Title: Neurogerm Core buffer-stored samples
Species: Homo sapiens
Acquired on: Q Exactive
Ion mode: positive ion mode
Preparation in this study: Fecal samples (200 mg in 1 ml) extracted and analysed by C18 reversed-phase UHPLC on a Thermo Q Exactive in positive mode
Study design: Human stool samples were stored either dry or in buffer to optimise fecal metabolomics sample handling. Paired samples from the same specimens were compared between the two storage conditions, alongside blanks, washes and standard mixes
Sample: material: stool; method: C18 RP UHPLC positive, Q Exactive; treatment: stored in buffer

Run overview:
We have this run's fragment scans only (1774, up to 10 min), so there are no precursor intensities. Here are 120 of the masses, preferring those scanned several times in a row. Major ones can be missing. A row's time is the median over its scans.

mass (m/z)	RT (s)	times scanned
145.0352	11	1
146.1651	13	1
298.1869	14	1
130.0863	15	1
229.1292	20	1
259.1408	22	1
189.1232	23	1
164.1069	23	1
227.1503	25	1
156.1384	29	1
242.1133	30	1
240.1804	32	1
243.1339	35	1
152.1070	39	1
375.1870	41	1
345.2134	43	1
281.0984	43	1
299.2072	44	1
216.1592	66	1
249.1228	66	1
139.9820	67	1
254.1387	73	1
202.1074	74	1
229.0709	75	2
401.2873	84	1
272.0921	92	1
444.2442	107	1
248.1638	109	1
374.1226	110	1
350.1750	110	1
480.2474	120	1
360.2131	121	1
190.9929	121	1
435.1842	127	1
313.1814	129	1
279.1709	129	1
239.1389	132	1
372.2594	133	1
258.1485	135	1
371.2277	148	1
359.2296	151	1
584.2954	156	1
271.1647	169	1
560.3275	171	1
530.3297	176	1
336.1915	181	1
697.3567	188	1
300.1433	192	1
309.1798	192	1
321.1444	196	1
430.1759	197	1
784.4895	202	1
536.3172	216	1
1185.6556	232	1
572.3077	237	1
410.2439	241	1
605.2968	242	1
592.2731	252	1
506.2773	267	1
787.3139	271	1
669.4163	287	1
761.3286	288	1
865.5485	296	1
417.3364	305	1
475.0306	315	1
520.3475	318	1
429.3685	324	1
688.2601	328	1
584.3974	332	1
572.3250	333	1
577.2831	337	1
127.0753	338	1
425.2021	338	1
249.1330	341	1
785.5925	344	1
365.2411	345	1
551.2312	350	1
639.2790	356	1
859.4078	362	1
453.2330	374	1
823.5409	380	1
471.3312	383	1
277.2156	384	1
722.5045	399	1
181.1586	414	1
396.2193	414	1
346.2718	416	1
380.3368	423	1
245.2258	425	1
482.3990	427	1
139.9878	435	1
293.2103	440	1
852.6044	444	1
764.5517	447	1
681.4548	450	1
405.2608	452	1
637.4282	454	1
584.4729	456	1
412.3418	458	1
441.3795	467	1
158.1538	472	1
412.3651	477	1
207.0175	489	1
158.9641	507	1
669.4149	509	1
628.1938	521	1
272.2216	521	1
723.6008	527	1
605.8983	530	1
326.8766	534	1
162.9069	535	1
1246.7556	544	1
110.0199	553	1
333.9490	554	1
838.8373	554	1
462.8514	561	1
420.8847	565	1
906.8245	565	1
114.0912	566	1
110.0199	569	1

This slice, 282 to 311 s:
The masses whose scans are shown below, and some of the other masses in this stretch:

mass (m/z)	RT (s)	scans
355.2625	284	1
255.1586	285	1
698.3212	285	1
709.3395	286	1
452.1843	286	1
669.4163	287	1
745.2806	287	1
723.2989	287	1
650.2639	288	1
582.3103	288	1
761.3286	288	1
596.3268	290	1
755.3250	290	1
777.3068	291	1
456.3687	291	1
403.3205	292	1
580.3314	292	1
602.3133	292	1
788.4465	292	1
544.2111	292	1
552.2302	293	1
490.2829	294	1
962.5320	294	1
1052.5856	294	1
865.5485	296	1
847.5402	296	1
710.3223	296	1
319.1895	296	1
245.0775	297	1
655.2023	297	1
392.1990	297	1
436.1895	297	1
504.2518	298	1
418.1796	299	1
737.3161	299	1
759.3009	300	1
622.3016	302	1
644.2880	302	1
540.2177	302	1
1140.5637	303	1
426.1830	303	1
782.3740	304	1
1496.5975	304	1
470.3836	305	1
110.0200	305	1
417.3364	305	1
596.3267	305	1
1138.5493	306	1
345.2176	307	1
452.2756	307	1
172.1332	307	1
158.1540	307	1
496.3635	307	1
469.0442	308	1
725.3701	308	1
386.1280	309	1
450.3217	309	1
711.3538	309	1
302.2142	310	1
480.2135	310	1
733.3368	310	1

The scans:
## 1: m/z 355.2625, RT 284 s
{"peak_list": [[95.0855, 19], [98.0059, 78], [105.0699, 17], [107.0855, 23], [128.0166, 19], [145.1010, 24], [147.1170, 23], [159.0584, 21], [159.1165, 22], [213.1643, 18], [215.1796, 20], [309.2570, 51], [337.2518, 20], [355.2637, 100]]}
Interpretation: Composition C24H35O2+; not identified further.
Peak assignments:
  m/z 95.0855 C7H11+
  m/z 105.0699 C8H9+
  m/z 107.0855 C8H11+
  m/z 145.1010 C11H13+
  m/z 147.1170 C11H15+
  m/z 159.1165 C12H15+
  m/z 213.1643 C16H21+
  m/z 215.1796 C16H23+
  m/z 309.2570 C23H33+ (loss of CH2O2)
  m/z 337.2518 C24H33O+ (loss of H2O)
  m/z 355.2637 C24H35O2+ (precursor)

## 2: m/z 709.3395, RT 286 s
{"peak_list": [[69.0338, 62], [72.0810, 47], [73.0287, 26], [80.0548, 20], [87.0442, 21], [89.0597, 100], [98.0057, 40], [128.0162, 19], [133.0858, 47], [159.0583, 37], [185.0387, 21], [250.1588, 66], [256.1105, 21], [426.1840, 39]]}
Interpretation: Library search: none. No formula scored well. Low-mass fragments fit 133.0858 C6H13O3+, 89.0597 C4H9O2+, 87.0442 C4H7O2+, 73.0287 C3H5O2+, 72.0810 C4H10N+, 69.0338 C4H5O+. Often a marker: 133.0858 (polyethylene glycol unit), 89.0597 (polyethylene glycol unit); isomers are possible.

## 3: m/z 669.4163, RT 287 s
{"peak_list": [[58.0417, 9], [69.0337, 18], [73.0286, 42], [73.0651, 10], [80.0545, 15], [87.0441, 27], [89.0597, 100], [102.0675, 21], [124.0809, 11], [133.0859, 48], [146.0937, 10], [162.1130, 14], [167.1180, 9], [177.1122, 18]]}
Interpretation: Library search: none. Candidate ion formulas, none certain: C31H61N2O13+, score 0.28. Low-mass fragments fit 167.1180 C9H15N2O+, 162.1130 C7H16NO3+, 133.0859 C6H13O3+, 89.0597 C4H9O2+, 87.0441 C4H7O2+, 73.0651 C4H9O+, 73.0286 C3H5O2+, 69.0337 C4H5O+. Often a marker: 133.0859 (polyethylene glycol unit), 89.0597 (polyethylene glycol unit); isomers are possible.

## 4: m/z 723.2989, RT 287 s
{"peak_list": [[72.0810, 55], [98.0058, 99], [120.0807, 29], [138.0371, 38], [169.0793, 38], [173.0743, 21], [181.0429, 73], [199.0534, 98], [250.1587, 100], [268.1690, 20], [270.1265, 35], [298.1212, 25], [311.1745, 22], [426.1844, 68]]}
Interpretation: C36H47N6O6S2+; most likely C36H46N6O6S2 as [M+H]+. No structure assigned. Likely class: Carboxylic acids and derivatives.
Peak assignments:
  m/z 72.0810 C4H10N+
  m/z 98.0058 C4H4NS+
  m/z 120.0807 C8H10N+
  m/z 138.0371 C7H8NS+
  m/z 169.0793 C8H13N2S+
  m/z 173.0743 C7H13N2OS+
  m/z 181.0429 C8H9N2OS+
  m/z 298.1212 C13H20N3O3S+
Possible structures for C36H46N6O6S2 [M+H]+ (probability):
  CC(C)c1nc(CN(O)C(=O)NC(C(=O)NC(Cc2ccccc2)CC(O)C(Cc2ccccc2)NC(=O)OCc2cncs2)C(C)C)cs1 (0.22)
  CC(C)C(NC(=O)NCc1csc(C(C)(C)O)n1)C(=O)NC(Cc1ccccc1)CC(O)C(Cc1ccccc1)NC(=O)OCc1cncs1 (in silico) (0.14)
  other (0.64)

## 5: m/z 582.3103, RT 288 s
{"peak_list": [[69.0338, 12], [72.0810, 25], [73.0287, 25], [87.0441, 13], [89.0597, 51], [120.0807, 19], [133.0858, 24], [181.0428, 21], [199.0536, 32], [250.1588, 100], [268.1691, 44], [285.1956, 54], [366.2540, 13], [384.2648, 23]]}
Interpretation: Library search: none. No formula scored well. Low-mass fragments fit 133.0858 C6H13O3+, 120.0807 C8H10N+, 89.0597 C4H9O2+, 87.0441 C4H7O2+, 73.0287 C3H5O2+, 72.0810 C4H10N+, 69.0338 C4H5O+. Often a marker: 133.0858 (polyethylene glycol unit), 120.0807 (phenylalanine immonium), 89.0597 (polyethylene glycol unit); isomers are possible.

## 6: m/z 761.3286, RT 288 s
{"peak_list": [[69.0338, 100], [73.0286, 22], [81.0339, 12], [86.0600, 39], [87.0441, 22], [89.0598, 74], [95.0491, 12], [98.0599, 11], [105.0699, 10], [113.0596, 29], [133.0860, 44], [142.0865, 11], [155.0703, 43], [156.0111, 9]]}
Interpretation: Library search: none. No formula scored well. Low-mass fragments fit 155.0703 C8H11O3+, 142.0865 C7H12NO2+, 133.0860 C6H13O3+, 113.0596 C6H9O2+, 105.0699 C8H9+, 98.0599 C5H8NO+, 95.0491 C6H7O+, 89.0598 C4H9O2+, 87.0441 C4H7O2+, 86.0600 C4H8NO+, 81.0339 C5H5O+, 73.0286 C3H5O2+, 69.0338 C4H5O+. Often a marker: 133.0860 (polyethylene glycol unit), 89.0598 (polyethylene glycol unit); isomers are possible.

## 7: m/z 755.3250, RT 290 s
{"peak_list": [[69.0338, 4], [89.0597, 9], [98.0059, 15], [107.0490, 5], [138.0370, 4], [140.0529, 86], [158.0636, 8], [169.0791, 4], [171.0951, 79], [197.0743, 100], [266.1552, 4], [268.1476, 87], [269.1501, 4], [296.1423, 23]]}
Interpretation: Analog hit: Ritonavir | CC(C)c1nc(CN(C)C(=O)NC(C(=O)NC(Cc2ccccc2)CC(O)C(Cc2ccccc2)NC(=O)OCc2cncs2)C(C)C)cs1 | [M+H]+ | delta +34.0055 | +H2O2. 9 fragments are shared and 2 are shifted. Formula C37H50N6O7S2, [M+H]+. Likely change: two hydroxyls across a double bond. Treat the relationship as a lead only.
Peak assignments:
  m/z 98.0059 C4H4NS+
  m/z 140.0529 C7H10NS+
  m/z 169.0791 C8H13N2S+
  m/z 171.0951 C8H15N2S+
  m/z 197.0743 C9H13N2OS+
  m/z 268.1476 C13H22N3OS+

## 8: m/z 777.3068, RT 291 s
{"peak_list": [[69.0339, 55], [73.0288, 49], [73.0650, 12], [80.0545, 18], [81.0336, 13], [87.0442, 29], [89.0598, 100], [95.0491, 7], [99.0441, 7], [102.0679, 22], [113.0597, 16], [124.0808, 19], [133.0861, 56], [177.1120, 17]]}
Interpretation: Elutes with scan 7, and together they fit one molecule, C37H50N6O7S2, as [M+H]+ there and [M+Na]+ here. The ion is then C37H50N6NaO7S2+.
Peak assignments:
  m/z 69.0339 C4H5O+
  m/z 73.0288 C3H5O2+
  m/z 73.0650 C4H9O+
  m/z 81.0336 C5H5O+
  m/z 87.0442 C4H7O2+
  m/z 95.0491 C6H7O+
  m/z 99.0441 C5H7O2+
  m/z 113.0597 C6H9O2+

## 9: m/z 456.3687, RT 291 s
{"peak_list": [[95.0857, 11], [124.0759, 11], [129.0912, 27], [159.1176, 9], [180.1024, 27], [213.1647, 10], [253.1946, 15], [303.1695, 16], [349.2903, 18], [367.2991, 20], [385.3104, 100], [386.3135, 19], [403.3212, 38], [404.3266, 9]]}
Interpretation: Composition C26H50NO5+; not identified further.
Peak assignments:
  m/z 95.0857 C7H11+
  m/z 129.0912 C7H13O2+
  m/z 159.1176 C12H15+
  m/z 180.1024 C10H14NO2+
  m/z 213.1647 C16H21+
  m/z 367.2991 C26H39O+
  m/z 385.3104 C26H41O2+
  m/z 403.3212 C26H43O3+ (loss of 2 H2O + NH3)

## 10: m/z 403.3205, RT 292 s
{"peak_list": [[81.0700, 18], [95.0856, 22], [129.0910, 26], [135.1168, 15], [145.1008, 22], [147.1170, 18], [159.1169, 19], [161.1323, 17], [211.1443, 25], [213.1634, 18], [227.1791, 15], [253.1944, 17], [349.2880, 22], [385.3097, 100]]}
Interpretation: Composition C26H43O3+; not identified further. Likely class: Steroids and steroid derivatives.
Peak assignments:
  m/z 81.0700 C6H9+
  m/z 95.0856 C7H11+
  m/z 129.0910 C7H13O2+
  m/z 135.1168 C10H15+
  m/z 145.1008 C11H13+
  m/z 147.1170 C11H15+
  m/z 159.1169 C12H15+
  m/z 161.1323 C12H17+
  m/z 213.1634 C16H21+
  m/z 227.1791 C17H23+
  m/z 349.2880 C26H37+ (loss of 3 H2O)
  m/z 385.3097 C26H41O2+ (loss of H2O)

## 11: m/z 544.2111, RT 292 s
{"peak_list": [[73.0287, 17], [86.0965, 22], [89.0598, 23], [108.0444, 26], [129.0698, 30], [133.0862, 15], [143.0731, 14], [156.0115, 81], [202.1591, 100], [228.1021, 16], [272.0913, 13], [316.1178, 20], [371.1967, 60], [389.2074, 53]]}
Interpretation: C27H34N3O7S+; most likely C27H33N3O7S as [M+H]+. No structure assigned.
Peak assignments:
  m/z 73.0287 C3H5O2+
  m/z 86.0965 C5H12N+
  m/z 108.0444 C6H6NO+
  m/z 129.0698 C10H9+
  m/z 143.0731 C10H9N+•
  m/z 156.0115 C6H6NO2S+
  m/z 202.1591 C14H20N+
  m/z 371.1967 C21H27N2O4+
  m/z 389.2074 C21H29N2O5+
Possible structures for C27H33N3O7S [M+H]+ (probability):
  CC(C)CN(CC(O)C(Cc1ccccc1)NC(=O)c1cc(O)c(O)c(O)c1)S(=O)(=O)c1ccc(N)cc1 (0.22)
  CC(C)CN(CC(O)C(Cc1ccccc1)NC(=O)OCc1cccnc1)S(=O)(=O)c1ccc(O)c(O)c1 (0.08)
  CC(C)CN(CC(O)C(Cc1ccccc1)NC(=O)OCc1cccnc1)S(=O)(=O)c1cc(O)cc(O)c1 (0.04)
  other (0.66)

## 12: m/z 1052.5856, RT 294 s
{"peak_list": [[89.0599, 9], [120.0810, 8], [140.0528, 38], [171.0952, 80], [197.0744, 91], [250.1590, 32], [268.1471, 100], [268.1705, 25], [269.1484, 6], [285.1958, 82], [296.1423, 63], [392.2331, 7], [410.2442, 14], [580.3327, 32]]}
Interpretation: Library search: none. No formula scored well. Low-mass fragments fit 120.0810 C8H10N+, 89.0599 C4H9O2+.

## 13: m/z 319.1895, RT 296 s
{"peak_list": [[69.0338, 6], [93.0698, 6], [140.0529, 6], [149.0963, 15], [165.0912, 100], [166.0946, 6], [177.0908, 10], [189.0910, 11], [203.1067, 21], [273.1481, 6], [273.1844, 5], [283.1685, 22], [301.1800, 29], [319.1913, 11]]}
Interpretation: Composition C19H27O4+; not identified further.
Peak assignments:
  m/z 69.0338 C4H5O+
  m/z 93.0698 C7H9+
  m/z 149.0963 C10H13O+
  m/z 165.0912 C10H13O2+
  m/z 177.0908 C11H13O2+
  m/z 189.0910 C12H13O2+
  m/z 203.1067 C13H15O2+
  m/z 273.1481 C17H21O3+ (loss of C2H6O)
  m/z 273.1844 C18H25O2+ (loss of CH2O2)
  m/z 283.1685 C19H23O2+ (loss of 2 H2O)
  m/z 301.1800 C19H25O3+ (loss of H2O)
  m/z 319.1913 C19H27O4+ (precursor)

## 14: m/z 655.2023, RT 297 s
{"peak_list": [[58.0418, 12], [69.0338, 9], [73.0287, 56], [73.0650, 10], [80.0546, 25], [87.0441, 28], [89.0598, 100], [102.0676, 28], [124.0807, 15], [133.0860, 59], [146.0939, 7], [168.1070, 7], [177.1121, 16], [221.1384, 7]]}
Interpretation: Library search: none. No formula scored well. Low-mass fragments fit 133.0860 C6H13O3+, 89.0598 C4H9O2+, 87.0441 C4H7O2+, 73.0650 C4H9O+, 73.0287 C3H5O2+, 69.0338 C4H5O+. Often a marker: 133.0860 (polyethylene glycol unit), 89.0598 (polyethylene glycol unit); isomers are possible.

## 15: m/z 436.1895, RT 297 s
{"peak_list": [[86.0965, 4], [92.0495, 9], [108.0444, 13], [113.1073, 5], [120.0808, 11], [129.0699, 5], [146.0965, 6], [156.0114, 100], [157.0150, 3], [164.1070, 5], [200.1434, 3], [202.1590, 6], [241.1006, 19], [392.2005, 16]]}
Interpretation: C21H30N3O5S+; most likely C21H29N3O5S as [M+H]+. No structure assigned.
Peak assignments:
  m/z 92.0495 C6H6N+
  m/z 108.0444 C6H6NO+
  m/z 113.1073 C6H13N2+
  m/z 120.0808 C8H10N+
  m/z 129.0699 C10H9+
  m/z 146.0965 C10H12N+
  m/z 156.0114 C6H6NO2S+
  m/z 164.1070 C10H14NO+
  m/z 202.1590 C14H20N+
  m/z 392.2005 C20H30N3O3S+ (loss of CO2)
Possible structures for C21H29N3O5S [M+H]+ (probability):
  CC(C)CN(CC(O)C(Cc1ccccc1)NC(=O)O)S(=O)(=O)c1ccc(N)cc1 (0.62)
  other (0.38)

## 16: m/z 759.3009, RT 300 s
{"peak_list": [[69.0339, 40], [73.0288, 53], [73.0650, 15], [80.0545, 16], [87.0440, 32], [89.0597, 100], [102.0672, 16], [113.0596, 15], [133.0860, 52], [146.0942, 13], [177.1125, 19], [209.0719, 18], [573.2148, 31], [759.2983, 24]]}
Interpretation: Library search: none. Candidate ion formulas, none certain: C30H51N2O20+, score 0.14. Low-mass fragments fit 133.0860 C6H13O3+, 113.0596 C6H9O2+, 89.0597 C4H9O2+, 87.0440 C4H7O2+, 73.0650 C4H9O+, 73.0288 C3H5O2+, 69.0339 C4H5O+. Often a marker: 133.0860 (polyethylene glycol unit), 89.0597 (polyethylene glycol unit); isomers are possible.

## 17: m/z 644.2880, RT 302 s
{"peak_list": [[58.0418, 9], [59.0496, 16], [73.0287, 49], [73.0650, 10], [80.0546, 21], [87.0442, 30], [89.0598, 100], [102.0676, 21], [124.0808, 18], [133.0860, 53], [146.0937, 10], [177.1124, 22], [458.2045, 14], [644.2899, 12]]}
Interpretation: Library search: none. No formula scored well. Low-mass fragments fit 133.0860 C6H13O3+, 89.0598 C4H9O2+, 87.0442 C4H7O2+, 73.0650 C4H9O+, 73.0287 C3H5O2+, 59.0496 C3H7O+. Often a marker: 133.0860 (polyethylene glycol unit), 89.0598 (polyethylene glycol unit); isomers are possible.

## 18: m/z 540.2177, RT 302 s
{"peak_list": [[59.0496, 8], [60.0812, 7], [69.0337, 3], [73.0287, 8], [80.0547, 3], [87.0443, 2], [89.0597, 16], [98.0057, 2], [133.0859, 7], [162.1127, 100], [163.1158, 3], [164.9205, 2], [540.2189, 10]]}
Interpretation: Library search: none. Candidate ion formulas, none certain: C36H30NO4+, score 0.35. Low-mass fragments fit 162.1127 C7H16NO3+, 133.0859 C6H13O3+, 89.0597 C4H9O2+, 73.0287 C3H5O2+, 60.0812 C3H10N+, 59.0496 C3H7O+. Often a marker: 89.0597 (polyethylene glycol unit); isomers are possible.

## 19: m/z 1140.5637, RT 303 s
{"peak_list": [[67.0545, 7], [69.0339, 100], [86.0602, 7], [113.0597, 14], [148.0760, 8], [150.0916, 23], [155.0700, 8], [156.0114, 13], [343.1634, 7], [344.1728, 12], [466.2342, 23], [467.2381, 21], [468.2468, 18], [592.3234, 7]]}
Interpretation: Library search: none. No formula scored well. Low-mass fragments fit 150.0916 C9H12NO+, 113.0597 C6H9O2+, 86.0602 C4H8NO+, 69.0339 C4H5O+, 67.0545 C5H7+.

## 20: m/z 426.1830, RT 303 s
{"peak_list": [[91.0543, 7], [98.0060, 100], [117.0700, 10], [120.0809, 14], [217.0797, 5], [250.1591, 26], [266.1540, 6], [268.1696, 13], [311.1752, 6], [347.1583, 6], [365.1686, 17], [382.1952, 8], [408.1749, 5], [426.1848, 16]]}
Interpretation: C23H28N3O3S+; most likely C23H27N3O3S as [M+H]+. No structure assigned. Likely class: Benzene and substituted derivatives.
Peak assignments:
  m/z 91.0543 C7H7+
  m/z 98.0060 C4H4NS+
  m/z 117.0700 C9H9+
  m/z 120.0809 C8H10N+
  m/z 217.0797 C12H13N2S+
  m/z 311.1752 C19H23N2O2+
  m/z 347.1583 C22H23N2S+ (loss of CH5NO3)
  m/z 365.1686 C22H25N2OS+ (loss of CH3NO2)
  m/z 382.1952 C22H28N3OS+ (loss of CO2)
  m/z 408.1749 C23H26N3O2S+ (loss of H2O)
  m/z 426.1848 C23H28N3O3S+ (precursor)
Possible structures for C23H27N3O3S [M+H]+ (probability):
  NC(Cc1ccccc1)CC(O)C(Cc1ccccc1)NC(=O)OCc1cncs1 (0.28)
  NC(Cc1ccccc1)C(O)CC(Cc1ccccc1)NC(=O)OCc1cncs1 (0.21)
  other (0.51)

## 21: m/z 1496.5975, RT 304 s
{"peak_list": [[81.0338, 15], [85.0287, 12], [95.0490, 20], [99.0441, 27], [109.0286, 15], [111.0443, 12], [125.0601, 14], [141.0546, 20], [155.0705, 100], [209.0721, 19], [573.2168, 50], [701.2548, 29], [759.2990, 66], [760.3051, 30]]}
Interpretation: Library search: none. No formula scored well. Low-mass fragments fit 155.0705 C8H11O3+, 141.0546 C7H9O3+, 125.0601 C7H9O2+, 111.0443 C6H7O2+, 109.0286 C6H5O2+, 99.0441 C5H7O2+, 95.0490 C6H7O+, 85.0287 C4H5O2+, 81.0338 C5H5O+.

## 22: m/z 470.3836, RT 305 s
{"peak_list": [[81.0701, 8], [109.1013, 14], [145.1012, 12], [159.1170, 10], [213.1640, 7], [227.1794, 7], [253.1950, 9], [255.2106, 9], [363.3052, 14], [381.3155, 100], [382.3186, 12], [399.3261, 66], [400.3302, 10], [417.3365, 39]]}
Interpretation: C27H52NO5+; most likely C27H48O5 as [M+NH4]+. No structure assigned.
Peak assignments:
  m/z 81.0701 C6H9+
  m/z 109.1013 C8H13+
  m/z 145.1012 C11H13+
  m/z 159.1170 C12H15+
  m/z 213.1640 C16H21+
  m/z 227.1794 C17H23+
  m/z 253.1950 C19H25+
  m/z 255.2106 C19H27+
  m/z 381.3155 C27H41O+
  m/z 399.3261 C27H43O2+
  m/z 417.3365 C27H45O3+ (loss of 2 H2O + NH3)
Possible structures for C27H48O5 [M+NH4]+ (probability):
  5beta-Bufol, CC(CCCC(C)(O)CO)C1CCC2C3C(O)CC4CC(O)CCC4(C)C3CC(O)C12C (0.14)
  5b-Cholestane-3a,7a,12a,24,25-pentol, CC(CCC(O)C(C)(C)O)C1CCC2C3C(O)CC4CC(O)CCC4(C)C3CC(O)C12C (0.08)
  5b-Cholestane-3a,7a,12a,23R,25-pentol, CC(CC(O)CC(C)(C)O)C1CCC2C3C(O)CC4CC(O)CCC4(C)C3CC(O)C12C (0.05)
  5beta-cholestane-3alpha,7alpha,12alpha,24,26-pentol, CC(CO)C(O)CCC(C)C1CCC2C3C(O)CC4CC(O)CCC4(C)C3CC(O)C12C (0.04)
  other (0.69)

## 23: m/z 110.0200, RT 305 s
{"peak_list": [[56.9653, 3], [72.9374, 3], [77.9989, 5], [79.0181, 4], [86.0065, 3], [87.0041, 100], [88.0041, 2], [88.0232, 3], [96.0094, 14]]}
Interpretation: Likely inorganic or metal-containing ion.

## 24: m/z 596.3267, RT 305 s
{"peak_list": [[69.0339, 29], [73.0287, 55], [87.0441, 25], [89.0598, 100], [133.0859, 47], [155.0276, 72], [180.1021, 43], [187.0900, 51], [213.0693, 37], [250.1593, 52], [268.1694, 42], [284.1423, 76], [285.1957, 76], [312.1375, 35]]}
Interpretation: C32H46N5O4S+; most likely C32H45N5O4S as [M+H]+. No structure assigned.
Peak assignments:
  m/z 69.0339 C4H5O+
  m/z 73.0287 C3H5O2+
  m/z 87.0441 C4H7O2+
  m/z 155.0276 C6H7N2OS+
  m/z 180.1021 C10H14NO2+
  m/z 187.0900 C8H15N2OS+
  m/z 285.1957 C18H25N2O+
Possible structures for C32H45N5O4S [M+H]+ (probability):
  CC(C)C(NC(=O)N(C)Cc1csc(C(C)(C)O)n1)C(=O)NC(Cc1ccccc1)CC(O)C(N)Cc1ccccc1 (0.18)
  CC(C)C1=NC(CN(C)C(=O)NC(C(=O)NC(Cc2ccccc2)CC(O)C(N)Cc2ccccc2)C(C)C)=CS1=O (0.16)
  CC(C)c1scc(CN(C)C(=O)NC(C(=O)NC(Cc2ccccc2)CC(O)C(N)Cc2ccccc2)C(C)C)[n+]1[O-] (0.07)
  CC(CO)c1nc(CN(C)C(=O)NC(C(=O)NC(Cc2ccccc2)CC(O)C(N)Cc2ccccc2)C(C)C)cs1 (in silico) (0.05)
  other (0.54)

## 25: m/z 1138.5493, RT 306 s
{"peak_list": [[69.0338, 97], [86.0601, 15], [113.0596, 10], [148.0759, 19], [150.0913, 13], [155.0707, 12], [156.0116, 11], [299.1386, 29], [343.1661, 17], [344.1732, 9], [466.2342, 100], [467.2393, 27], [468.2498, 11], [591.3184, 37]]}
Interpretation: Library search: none. No formula scored well. Low-mass fragments fit 155.0707 C8H11O3+, 150.0913 C9H12NO+, 113.0596 C6H9O2+, 86.0601 C4H8NO+, 69.0338 C4H5O+.

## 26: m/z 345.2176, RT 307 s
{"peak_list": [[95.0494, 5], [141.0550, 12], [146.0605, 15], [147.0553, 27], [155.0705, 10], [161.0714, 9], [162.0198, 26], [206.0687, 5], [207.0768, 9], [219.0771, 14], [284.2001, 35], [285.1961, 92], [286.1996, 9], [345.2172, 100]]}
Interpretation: C20H29N2O3+; most likely C20H28N2O3 as [M+H]+. No structure assigned.
Peak assignments:
  m/z 95.0494 C6H7O+
  m/z 141.0550 C7H9O3+
  m/z 146.0605 C9H8NO+
  m/z 147.0553 C8H7N2O+
  m/z 155.0705 C8H11O3+
  m/z 161.0714 C9H9N2O+
  m/z 207.0768 C10H11N2O3+
  m/z 219.0771 C11H11N2O3+
  m/z 284.2001 C19H26NO+ (loss of CH3NO2)
  m/z 285.1961 C18H25N2O+ (loss of C2H4O2)
  m/z 345.2172 C20H29N2O3+ (precursor)

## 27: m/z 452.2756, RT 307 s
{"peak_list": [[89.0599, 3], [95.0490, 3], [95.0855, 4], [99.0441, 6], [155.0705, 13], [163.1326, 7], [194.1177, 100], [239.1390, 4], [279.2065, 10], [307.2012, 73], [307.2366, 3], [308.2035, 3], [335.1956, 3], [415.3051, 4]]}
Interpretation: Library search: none. Candidate ion formulas, none certain: C23H38N3O6+, score 0.49. Low-mass fragments fit 163.1326 C8H19O3+, 155.0705 C8H11O3+, 99.0441 C5H7O2+.

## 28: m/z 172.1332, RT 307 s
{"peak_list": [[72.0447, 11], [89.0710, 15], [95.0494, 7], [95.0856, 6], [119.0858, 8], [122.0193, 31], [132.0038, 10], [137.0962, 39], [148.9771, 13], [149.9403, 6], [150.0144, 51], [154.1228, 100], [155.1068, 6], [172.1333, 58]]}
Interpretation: [M+H]+ of C9H17NO2; probably gabapentin, NCC1(CC(=O)O)CCCCC1 or a near isomer.
Peak assignments:
  m/z 72.0447 C3H6NO+
  m/z 95.0494 C6H7O+
  m/z 95.0856 C7H11+ (loss of C2H7NO2)
  m/z 119.0858 C9H11+ (loss of 2 H2O + NH3)
  m/z 137.0962 C9H13O+ (loss of H2O + NH3)
  m/z 154.1228 C9H16NO+ (loss of H2O)
  m/z 155.1068 C9H15O2+ (loss of NH3)
  m/z 172.1333 C9H18NO2+ (precursor)
Possible structures for C9H17NO2 [M+H]+ (probability):
  gabapentin, NCC1(CC(=O)O)CCCCC1 (0.46)
  other (0.54)

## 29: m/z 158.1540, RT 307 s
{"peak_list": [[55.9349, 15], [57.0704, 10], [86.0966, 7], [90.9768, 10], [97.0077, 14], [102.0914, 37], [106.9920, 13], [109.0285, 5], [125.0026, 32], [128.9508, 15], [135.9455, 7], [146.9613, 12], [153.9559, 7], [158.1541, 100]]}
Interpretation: C9H20NO+; most likely C9H19NO as [M+H]+. No structure assigned.

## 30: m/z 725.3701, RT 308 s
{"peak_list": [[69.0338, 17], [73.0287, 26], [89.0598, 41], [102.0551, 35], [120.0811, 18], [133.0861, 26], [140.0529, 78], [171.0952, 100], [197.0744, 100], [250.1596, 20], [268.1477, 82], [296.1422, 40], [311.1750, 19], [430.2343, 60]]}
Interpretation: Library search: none. No formula scored well. Low-mass fragments fit 133.0861 C6H13O3+, 120.0811 C8H10N+, 102.0551 C4H8NO2+, 89.0598 C4H9O2+, 73.0287 C3H5O2+, 69.0338 C4H5O+. Often a marker: 133.0861 (polyethylene glycol unit), 120.0811 (phenylalanine immonium), 89.0598 (polyethylene glycol unit); isomers are possible.

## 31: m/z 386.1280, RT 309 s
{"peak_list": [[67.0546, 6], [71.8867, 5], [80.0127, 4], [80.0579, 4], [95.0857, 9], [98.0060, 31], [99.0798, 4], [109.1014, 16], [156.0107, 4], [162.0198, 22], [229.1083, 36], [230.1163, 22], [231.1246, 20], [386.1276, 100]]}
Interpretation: C18H20N5O3S+; most likely C18H19N5O3S as [M+H]+. No structure assigned.
Peak assignments:
  m/z 67.0546 C5H7+
  m/z 80.0127 C4H2NO+
  m/z 95.0857 C7H11+
  m/z 98.0060 C4H4NS+
  m/z 99.0798 C6H11O+
  m/z 109.1014 C8H13+
  m/z 156.0107 C6H6NO2S+
  m/z 229.1083 C12H13N4O+
  m/z 230.1163 C12H14N4O+•
  m/z 231.1246 C12H15N4O+
  m/z 386.1276 C18H20N5O3S+ (precursor)

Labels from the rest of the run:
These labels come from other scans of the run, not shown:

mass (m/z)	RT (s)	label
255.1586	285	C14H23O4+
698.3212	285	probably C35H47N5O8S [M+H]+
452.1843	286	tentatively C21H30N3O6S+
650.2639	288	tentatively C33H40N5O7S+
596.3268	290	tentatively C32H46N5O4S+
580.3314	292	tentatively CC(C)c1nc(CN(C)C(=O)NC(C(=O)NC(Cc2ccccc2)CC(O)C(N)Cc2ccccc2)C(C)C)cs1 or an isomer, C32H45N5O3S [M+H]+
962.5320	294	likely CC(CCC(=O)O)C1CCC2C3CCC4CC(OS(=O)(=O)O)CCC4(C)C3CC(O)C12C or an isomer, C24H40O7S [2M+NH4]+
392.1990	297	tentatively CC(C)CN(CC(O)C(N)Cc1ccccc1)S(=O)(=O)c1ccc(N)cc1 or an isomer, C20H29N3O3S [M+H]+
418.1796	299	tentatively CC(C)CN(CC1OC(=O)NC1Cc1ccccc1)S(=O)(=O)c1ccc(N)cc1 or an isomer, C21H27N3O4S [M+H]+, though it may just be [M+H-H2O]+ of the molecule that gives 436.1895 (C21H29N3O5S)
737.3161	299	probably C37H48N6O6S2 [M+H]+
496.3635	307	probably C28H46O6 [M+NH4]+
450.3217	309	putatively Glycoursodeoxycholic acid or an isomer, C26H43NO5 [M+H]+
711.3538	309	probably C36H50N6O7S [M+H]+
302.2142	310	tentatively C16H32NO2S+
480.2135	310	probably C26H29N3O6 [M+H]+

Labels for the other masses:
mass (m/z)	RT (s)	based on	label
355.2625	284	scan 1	C24H35O2+
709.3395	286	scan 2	no label
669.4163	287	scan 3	no label
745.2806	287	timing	probably [M+Na]+ of the molecule that gives 723.2989 (C36H46N6O6S2)
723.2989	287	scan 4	probably C36H46N6O6S2 [M+H]+
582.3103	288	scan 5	no label
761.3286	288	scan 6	no label
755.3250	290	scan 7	probably C37H50N6O7S2 [M+H]+
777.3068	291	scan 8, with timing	probably [M+Na]+ of the molecule that gives 755.3250 (C37H50N6O7S2)
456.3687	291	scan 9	C26H50NO5+
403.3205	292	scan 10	C26H43O3+
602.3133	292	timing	probably [M+Na]+ of the molecule that gives 580.3314 (C32H45N5O3S)
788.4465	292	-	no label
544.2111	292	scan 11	probably C27H33N3O7S [M+H]+
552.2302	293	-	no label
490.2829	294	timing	probably [M+NH4]+ of the molecule that gives 962.5320 (C24H40O7S)
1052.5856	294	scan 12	no label
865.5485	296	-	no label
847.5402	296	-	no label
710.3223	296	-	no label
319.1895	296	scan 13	C19H27O4+
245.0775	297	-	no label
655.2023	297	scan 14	no label
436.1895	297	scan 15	probably C21H29N3O5S [M+H]+
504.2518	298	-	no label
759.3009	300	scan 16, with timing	probably [M+Na]+ of the molecule that gives 737.3161 (C37H48N6O6S2)
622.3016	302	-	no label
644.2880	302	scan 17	no label
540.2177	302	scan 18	no label
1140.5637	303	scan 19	no label
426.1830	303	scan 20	probably C23H27N3O3S [M+H]+
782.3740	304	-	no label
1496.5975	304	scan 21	no label
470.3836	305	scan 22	probably C27H48O5 [M+NH4]+
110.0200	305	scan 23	probably an inorganic or metal-containing ion
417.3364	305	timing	probably [M+H-2H2O]+ of the molecule that gives 470.3836 (C27H48O5)
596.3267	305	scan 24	probably C32H45N5O4S [M+H]+
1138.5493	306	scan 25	no label
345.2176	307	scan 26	probably C20H28N2O3 [M+H]+
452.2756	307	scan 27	no label
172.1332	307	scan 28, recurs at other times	likely gabapentin or an isomer, C9H17NO2 [M+H]+ (perhaps background, or a peak's tail)
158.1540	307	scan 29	probably C9H19NO [M+H]+
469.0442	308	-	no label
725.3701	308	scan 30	no label
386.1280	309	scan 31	probably C18H19N5O3S [M+H]+
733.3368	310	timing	probably [M+Na]+ of the molecule that gives 711.3538 (C36H50N6O7S)

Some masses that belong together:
- At 287 s, 2 masses probably come from one molecule, C36H46N6O6S2: 723.2989 [M+H]+ and 745.2806 [M+Na]+.
- At 290 s, 2 masses probably come from one molecule, C37H50N6O7S2: 755.3250 [M+H]+ and 777.3068 [M+Na]+.
- At 292 s, 2 masses probably come from one molecule, tentatively CC(C)c1nc(CN(C)C(=O)NC(C(=O)NC(Cc2ccccc2)CC(O)C(N)Cc2ccccc2)C(C)C)cs1 or an isomer (C32H45N5O3S): 580.3314 [M+H]+ and 602.3133 [M+Na]+.
- At 294 s, 2 masses probably come from one molecule, likely CC(CCC(=O)O)C1CCC2C3CCC4CC(OS(=O)(=O)O)CCC4(C)C3CC(O)C12C or an isomer (C24H40O7S): 962.5320 [2M+NH4]+ and 490.2829 [M+NH4]+.
- At 299 s, 2 masses probably come from one molecule, C37H48N6O6S2: 737.3161 [M+H]+ and 759.3009 [M+Na]+.
- At 305 s, 2 masses probably come from one molecule, C27H48O5: 470.3836 [M+NH4]+ and 417.3364 [M+H-2H2O]+.
- At 309 s, 2 masses probably come from one molecule, C36H50N6O7S: 711.3538 [M+H]+ and 733.3368 [M+Na]+.